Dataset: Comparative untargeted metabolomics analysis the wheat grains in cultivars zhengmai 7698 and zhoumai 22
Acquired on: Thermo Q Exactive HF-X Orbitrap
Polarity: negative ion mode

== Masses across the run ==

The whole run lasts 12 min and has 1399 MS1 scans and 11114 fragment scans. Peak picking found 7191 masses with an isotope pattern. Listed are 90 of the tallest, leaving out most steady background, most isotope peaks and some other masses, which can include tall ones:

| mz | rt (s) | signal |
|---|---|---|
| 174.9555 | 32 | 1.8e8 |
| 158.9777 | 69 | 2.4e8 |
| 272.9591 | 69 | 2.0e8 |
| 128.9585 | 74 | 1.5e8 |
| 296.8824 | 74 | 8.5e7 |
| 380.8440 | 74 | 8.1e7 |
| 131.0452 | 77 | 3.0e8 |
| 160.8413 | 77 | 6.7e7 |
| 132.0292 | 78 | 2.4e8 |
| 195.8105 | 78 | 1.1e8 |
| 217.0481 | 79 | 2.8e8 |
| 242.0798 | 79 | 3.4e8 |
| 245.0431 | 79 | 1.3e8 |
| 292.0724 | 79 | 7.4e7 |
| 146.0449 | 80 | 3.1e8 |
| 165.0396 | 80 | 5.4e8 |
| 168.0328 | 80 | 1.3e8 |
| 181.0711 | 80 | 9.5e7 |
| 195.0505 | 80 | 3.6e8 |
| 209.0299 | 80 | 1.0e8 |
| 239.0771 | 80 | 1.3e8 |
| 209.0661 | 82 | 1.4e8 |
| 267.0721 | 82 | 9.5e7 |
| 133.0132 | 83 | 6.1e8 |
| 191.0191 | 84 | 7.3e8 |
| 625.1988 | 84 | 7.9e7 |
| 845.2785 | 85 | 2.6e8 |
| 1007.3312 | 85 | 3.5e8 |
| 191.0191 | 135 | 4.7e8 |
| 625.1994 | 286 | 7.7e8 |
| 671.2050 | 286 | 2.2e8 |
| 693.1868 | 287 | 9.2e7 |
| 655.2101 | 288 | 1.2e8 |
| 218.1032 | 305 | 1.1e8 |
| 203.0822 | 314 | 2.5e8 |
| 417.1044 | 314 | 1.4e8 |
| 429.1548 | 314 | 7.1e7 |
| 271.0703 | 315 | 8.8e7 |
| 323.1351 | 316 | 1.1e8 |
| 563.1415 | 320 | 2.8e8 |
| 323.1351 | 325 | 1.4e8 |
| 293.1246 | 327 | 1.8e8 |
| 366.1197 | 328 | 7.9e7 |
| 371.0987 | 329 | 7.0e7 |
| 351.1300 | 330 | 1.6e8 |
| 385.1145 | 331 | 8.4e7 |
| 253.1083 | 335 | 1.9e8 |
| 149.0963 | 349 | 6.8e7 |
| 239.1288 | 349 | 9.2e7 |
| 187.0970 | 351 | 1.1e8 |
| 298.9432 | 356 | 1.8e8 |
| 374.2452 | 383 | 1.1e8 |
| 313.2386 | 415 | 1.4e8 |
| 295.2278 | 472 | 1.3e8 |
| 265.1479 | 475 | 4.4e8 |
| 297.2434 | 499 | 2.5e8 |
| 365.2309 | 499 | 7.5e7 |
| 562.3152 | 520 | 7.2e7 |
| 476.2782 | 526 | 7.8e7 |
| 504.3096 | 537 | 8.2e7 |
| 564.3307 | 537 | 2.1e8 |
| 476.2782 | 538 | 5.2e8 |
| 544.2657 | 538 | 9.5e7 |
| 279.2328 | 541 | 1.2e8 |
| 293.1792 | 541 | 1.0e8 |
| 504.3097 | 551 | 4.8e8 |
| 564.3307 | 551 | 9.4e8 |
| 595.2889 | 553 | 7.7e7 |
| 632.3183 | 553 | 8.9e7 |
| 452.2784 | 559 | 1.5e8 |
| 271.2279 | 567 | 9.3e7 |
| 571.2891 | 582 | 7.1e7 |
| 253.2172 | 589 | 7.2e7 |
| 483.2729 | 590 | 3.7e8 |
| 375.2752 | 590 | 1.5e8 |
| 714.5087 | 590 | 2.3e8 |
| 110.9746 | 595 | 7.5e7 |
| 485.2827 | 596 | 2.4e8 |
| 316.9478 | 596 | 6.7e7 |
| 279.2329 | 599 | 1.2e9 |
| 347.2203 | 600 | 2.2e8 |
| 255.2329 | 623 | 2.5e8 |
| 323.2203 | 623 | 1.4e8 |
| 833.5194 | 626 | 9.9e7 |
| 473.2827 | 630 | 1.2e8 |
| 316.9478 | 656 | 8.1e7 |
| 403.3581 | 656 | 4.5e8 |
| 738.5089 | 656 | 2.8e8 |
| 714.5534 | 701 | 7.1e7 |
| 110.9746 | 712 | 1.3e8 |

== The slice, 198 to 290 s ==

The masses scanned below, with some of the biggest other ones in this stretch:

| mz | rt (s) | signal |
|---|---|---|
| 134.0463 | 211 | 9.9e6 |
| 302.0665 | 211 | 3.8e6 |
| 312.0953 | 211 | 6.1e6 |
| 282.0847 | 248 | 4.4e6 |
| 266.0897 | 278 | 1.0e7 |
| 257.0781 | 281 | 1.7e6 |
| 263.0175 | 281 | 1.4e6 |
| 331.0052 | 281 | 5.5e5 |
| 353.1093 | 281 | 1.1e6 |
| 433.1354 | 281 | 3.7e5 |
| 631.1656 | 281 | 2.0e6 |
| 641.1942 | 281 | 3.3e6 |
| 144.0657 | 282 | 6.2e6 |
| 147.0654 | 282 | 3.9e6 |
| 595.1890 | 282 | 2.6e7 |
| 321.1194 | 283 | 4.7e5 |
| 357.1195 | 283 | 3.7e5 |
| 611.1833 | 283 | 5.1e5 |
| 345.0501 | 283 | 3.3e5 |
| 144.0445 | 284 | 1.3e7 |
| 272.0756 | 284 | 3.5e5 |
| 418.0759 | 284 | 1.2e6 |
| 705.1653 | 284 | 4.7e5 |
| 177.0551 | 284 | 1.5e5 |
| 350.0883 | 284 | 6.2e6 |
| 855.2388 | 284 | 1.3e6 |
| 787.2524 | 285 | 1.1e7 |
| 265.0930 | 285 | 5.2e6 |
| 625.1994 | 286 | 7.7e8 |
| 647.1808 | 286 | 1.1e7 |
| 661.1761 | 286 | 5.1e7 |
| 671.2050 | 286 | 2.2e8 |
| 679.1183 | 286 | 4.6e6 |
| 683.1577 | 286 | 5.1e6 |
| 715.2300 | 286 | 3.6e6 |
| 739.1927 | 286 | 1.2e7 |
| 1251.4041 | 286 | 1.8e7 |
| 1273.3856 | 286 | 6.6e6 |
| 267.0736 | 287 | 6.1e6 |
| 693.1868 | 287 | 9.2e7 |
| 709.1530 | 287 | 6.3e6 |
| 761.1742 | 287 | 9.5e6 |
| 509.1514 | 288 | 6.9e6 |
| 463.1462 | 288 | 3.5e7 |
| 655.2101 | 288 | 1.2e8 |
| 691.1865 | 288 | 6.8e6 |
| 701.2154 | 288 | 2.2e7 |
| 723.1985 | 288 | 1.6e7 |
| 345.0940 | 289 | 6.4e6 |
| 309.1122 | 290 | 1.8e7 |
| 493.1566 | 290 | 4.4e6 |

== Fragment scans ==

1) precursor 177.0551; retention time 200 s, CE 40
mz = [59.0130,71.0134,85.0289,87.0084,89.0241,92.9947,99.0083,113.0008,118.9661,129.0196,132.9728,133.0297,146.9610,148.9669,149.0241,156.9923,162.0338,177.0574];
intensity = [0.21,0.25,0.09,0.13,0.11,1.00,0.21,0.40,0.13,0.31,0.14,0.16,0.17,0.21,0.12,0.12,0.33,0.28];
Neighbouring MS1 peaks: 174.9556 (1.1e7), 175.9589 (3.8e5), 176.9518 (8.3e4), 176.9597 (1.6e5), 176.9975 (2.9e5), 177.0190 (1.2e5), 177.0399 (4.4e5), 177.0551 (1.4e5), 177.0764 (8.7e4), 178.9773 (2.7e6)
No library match. No formula scored well. The spectrum may be mixed.

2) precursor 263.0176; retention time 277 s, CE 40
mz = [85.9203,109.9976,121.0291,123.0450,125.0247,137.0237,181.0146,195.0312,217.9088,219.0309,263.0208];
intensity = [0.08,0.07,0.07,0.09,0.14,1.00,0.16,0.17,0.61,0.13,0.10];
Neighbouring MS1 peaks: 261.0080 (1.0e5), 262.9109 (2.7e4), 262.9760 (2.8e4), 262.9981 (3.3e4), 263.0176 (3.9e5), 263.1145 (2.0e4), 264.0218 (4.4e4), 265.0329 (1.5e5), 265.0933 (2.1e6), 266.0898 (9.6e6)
Ion formula C10H8NaO7-; adduct and structure open. This ion alone may not settle the call.

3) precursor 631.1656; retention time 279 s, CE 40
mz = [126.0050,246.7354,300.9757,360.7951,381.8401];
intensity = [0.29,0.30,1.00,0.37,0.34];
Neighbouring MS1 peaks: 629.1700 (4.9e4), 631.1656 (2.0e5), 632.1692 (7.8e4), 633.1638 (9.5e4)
Ion formula C24H36ClO17-; adduct and structure open. This ion alone may not settle the call. Some main peaks are unassigned, so the spectrum may be mixed.

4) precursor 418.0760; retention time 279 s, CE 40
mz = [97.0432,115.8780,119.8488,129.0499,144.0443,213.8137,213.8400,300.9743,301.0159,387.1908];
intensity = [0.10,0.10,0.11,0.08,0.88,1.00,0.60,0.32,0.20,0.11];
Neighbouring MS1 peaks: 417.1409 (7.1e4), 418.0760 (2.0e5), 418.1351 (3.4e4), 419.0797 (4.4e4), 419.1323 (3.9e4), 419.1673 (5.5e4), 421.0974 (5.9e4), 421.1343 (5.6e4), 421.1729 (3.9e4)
Best ion formula, uncertain: C17H17NNaO10-. This ion alone may not settle the call. Some main peaks are unassigned, so the spectrum may be mixed.

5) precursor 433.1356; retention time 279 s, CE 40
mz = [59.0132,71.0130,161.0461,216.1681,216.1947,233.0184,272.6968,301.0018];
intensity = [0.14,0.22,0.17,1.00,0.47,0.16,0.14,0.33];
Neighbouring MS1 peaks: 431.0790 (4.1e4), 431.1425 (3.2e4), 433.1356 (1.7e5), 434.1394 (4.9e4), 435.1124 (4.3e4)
Best ion formula, uncertain: C18H25O12-. A better scan would help confirm this. Some main peaks are unassigned, so the spectrum may be mixed.

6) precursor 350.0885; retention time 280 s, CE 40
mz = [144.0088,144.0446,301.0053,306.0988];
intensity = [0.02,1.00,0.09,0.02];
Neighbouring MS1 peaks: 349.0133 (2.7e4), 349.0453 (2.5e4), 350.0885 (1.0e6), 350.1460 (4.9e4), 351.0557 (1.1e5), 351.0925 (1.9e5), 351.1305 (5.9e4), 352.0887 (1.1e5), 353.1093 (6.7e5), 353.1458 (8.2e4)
Best ion formula, uncertain: C16H16NO8-. (p = 0.66).
Peak assignments:
  144.0446 C9H6NO-

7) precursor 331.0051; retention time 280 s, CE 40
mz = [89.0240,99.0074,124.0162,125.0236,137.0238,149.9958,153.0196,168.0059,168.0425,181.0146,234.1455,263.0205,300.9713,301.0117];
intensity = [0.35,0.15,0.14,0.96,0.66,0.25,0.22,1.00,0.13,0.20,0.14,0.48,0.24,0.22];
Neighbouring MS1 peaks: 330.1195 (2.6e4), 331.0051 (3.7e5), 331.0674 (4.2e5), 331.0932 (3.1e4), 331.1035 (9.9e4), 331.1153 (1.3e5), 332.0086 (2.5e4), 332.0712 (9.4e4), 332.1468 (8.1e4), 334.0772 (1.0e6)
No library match. No formula scored well. The spectrum may be mixed.

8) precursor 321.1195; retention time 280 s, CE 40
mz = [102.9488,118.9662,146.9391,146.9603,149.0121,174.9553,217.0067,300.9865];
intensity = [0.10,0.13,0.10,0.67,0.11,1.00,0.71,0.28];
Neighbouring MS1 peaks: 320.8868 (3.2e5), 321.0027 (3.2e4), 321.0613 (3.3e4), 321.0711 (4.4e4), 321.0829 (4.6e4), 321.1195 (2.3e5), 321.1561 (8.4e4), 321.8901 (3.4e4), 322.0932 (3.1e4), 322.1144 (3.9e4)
Best ion formula, uncertain: C13H21O9-. This ion alone may not settle the call. Some main peaks are unassigned, so the spectrum may be mixed. The spectrum may be mixed.

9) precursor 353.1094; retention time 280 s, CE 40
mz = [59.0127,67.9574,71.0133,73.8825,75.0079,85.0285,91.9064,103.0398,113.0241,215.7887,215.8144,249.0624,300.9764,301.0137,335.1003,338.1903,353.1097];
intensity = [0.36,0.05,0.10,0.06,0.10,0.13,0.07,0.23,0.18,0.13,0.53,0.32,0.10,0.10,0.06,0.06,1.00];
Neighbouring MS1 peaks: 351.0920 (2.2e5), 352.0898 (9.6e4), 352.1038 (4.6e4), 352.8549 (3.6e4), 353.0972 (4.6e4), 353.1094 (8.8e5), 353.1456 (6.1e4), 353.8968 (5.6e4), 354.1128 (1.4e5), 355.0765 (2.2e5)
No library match. No formula scored well.

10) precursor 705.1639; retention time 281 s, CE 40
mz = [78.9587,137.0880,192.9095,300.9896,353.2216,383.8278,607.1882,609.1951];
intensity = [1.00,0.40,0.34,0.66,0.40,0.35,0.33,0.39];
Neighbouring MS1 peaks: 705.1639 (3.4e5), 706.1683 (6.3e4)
The ion is best explained as C28H32ClF2N4O13-.
Peak assignments:
  78.9587 CClO2-
  137.0880 C5H11F2N2-
  607.1882 C28H32FN2O12- loss of ClFN2O
  609.1951 C27H31F2N4O10- loss of CHClO3

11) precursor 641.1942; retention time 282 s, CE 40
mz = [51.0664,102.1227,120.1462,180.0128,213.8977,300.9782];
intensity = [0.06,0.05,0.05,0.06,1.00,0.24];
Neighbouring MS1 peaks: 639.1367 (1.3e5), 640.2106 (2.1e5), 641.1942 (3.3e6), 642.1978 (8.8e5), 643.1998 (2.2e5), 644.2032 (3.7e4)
Comes out with scan 3, and together they fit one molecule, C24H36O17, as [M+Cl]- there and [M+HCOO]- here. The ion is then C25H37O19-.

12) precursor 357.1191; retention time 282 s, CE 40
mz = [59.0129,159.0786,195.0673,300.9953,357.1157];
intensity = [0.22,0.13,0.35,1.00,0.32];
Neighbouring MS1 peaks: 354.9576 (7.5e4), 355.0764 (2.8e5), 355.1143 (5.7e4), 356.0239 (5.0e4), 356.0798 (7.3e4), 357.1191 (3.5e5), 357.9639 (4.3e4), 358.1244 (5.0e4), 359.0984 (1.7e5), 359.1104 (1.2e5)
Likely formula C16H22O9 ([M-H]-, ion C16H21O9-). Some main peaks are unassigned, so the spectrum may be mixed.

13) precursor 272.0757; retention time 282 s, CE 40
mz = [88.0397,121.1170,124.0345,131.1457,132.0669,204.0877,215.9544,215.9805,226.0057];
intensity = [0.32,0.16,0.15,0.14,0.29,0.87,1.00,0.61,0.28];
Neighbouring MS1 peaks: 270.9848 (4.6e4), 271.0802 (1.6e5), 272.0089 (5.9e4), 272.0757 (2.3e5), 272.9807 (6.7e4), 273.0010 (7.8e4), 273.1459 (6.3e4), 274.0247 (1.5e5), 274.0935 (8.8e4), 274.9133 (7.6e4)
Best ion formula, uncertain: C9H15NNaO7-. This ion alone may not settle the call. Some main peaks are unassigned, so the spectrum may be mixed.

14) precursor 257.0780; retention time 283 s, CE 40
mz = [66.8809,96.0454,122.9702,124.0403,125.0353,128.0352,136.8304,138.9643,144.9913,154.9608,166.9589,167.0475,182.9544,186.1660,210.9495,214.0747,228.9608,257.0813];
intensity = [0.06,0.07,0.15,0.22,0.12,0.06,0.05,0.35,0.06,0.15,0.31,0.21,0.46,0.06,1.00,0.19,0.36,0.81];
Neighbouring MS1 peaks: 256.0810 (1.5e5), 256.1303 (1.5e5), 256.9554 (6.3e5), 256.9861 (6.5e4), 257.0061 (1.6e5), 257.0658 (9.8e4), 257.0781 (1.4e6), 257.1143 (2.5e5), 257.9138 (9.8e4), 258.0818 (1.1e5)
Reads as inorganic or metal-containing ion. (p = 0.80)

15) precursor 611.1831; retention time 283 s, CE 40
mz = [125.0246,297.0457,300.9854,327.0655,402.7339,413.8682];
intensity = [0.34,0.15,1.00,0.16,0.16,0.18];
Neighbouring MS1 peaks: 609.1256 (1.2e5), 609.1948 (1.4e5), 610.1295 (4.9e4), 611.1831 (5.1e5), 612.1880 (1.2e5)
Best ion formula, uncertain: C24H35O18-. A better scan would help confirm this.

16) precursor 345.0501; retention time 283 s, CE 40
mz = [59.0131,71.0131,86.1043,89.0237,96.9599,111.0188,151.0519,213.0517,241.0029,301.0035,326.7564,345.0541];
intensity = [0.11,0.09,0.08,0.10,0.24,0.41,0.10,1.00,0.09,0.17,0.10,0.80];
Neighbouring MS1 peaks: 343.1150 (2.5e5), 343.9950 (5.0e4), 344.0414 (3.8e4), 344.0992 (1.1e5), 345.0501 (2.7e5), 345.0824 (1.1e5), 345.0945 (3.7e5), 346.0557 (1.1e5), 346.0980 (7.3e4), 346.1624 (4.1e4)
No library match. No formula scored well. The spectrum may be mixed.

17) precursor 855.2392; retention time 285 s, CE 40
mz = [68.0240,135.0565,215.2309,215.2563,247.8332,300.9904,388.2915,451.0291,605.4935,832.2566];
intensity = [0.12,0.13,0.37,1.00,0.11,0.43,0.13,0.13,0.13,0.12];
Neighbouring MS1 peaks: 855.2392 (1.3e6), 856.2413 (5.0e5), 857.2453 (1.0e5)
Best ion formula, uncertain: C32H48NaO25-. This ion alone may not settle the call. Some main peaks are unassigned, so the spectrum may be mixed.

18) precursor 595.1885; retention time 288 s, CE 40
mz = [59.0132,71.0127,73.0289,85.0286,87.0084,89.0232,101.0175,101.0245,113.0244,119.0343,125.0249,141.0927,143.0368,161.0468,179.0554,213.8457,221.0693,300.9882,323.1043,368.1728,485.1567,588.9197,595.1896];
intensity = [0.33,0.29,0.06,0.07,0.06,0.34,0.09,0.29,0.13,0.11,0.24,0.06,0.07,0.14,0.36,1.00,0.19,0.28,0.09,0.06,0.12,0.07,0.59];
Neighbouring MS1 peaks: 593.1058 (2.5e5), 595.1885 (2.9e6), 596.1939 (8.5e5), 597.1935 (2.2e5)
Comes out with scan 3, and together they fit one molecule, C24H36O17, as [M+Cl]- there and [M-H]- here. Going by this scan only: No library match. No formula scored well.

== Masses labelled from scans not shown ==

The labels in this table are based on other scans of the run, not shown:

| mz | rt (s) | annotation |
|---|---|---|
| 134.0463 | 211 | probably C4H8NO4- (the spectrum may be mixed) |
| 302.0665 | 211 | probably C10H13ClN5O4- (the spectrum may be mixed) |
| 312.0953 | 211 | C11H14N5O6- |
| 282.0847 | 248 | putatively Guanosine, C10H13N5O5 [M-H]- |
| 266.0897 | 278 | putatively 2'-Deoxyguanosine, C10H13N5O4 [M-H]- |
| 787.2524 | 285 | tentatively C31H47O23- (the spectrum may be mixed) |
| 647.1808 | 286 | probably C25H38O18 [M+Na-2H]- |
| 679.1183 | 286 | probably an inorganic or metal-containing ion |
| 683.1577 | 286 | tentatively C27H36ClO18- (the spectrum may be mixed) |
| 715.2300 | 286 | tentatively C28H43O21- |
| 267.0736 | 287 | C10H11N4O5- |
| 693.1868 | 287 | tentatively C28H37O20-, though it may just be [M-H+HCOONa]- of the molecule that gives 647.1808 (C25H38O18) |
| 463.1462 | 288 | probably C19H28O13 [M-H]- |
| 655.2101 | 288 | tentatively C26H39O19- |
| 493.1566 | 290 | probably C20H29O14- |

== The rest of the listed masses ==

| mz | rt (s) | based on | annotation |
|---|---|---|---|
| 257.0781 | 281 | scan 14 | probably an inorganic or metal-containing ion |
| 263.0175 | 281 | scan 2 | probably C10H8NaO7- |
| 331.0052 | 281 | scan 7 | unknown |
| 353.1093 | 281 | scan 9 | unknown |
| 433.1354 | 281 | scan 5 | tentatively C18H25O12- (the spectrum may be mixed) |
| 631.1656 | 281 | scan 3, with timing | probably [M+Cl]- of the molecule that gives 641.1942 (C24H36O17) |
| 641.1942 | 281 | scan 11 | probably C25H37O19- (the spectrum may be mixed), which with 595.1890 and 631.1656 fits [M+HCOO]- of C24H36O17 |
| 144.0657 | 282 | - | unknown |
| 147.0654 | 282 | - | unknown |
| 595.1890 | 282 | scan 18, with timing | probably [M-H]- of the molecule that gives 641.1942 (C24H36O17) |
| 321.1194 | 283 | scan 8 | tentatively C13H21O9- (the spectrum may be mixed) |
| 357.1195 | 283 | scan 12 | probably C16H22O9 [M-H]- (the spectrum may be mixed) |
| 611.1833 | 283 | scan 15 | tentatively C24H35O18- |
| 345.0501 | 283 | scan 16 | unknown |
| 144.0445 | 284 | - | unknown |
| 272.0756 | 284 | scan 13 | tentatively C9H15NNaO7- (the spectrum may be mixed) |
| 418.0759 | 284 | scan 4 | tentatively C17H17NNaO10- (the spectrum may be mixed) |
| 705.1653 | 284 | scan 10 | C28H32ClF2N4O13- |
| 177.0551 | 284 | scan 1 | unknown |
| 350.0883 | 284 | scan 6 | tentatively C16H16NO8- |
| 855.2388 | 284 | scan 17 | tentatively C32H48NaO25- (the spectrum may be mixed) |
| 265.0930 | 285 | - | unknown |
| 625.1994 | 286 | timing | probably [M-H]- of the molecule that gives 647.1808 (C25H38O18) |
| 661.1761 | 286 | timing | probably [M+Cl]- of the molecule that gives 647.1808 (C25H38O18) |
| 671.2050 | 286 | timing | probably [M+HCOO]- of the molecule that gives 647.1808 (C25H38O18) |
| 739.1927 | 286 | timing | probably [M+CF3COO]- of the molecule that gives 647.1808 (C25H38O18) |
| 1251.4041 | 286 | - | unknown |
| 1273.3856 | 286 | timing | probably [2M+Na-2H]- of the molecule that gives 647.1808 (C25H38O18) |
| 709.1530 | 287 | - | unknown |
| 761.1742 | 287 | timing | probably [M+CF3COO]- of the molecule that gives 683.1577 (tentatively C27H36O18) |
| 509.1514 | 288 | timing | probably [M+HCOO]- of the molecule that gives 463.1462 (C19H28O13) |
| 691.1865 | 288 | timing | probably [M+Cl]- of the molecule that gives 655.2101 (tentatively C26H40O19) |
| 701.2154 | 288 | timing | probably [M+HCOO]- of the molecule that gives 655.2101 (tentatively C26H40O19) |
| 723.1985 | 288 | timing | probably [M-H+HCOONa]- of the molecule that gives 655.2101 (tentatively C26H40O19) |
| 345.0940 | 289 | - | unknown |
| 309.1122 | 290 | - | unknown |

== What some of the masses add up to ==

- At 281 s, 3 masses probably come from one molecule, C24H36O17: 641.1942 [M+HCOO]-, 595.1890 [M-H]- and 631.1656 [M+Cl]-.
- At 286 s, 6 masses probably come from one molecule, C25H38O18: 647.1808 [M+Na-2H]-, 625.1994 [M-H]-, 671.2050 [M+HCOO]-, 661.1761 [M+Cl]-, 739.1927 [M+CF3COO]- and 1273.3856 [2M+Na-2H]-.
- At 286 s, 2 masses probably come from one molecule, C27H36O18: 683.1577 [M+Cl]- and 761.1742 [M+CF3COO]-.
- At 288 s, 2 masses probably come from one molecule, C19H28O13: 463.1462 [M-H]- and 509.1514 [M+HCOO]-.
- At 288 s, 4 masses probably come from one molecule, C26H40O19: 655.2101 [M-H]-, 701.2154 [M+HCOO]-, 691.1865 [M+Cl]- and 723.1985 [M-H+HCOONa]-.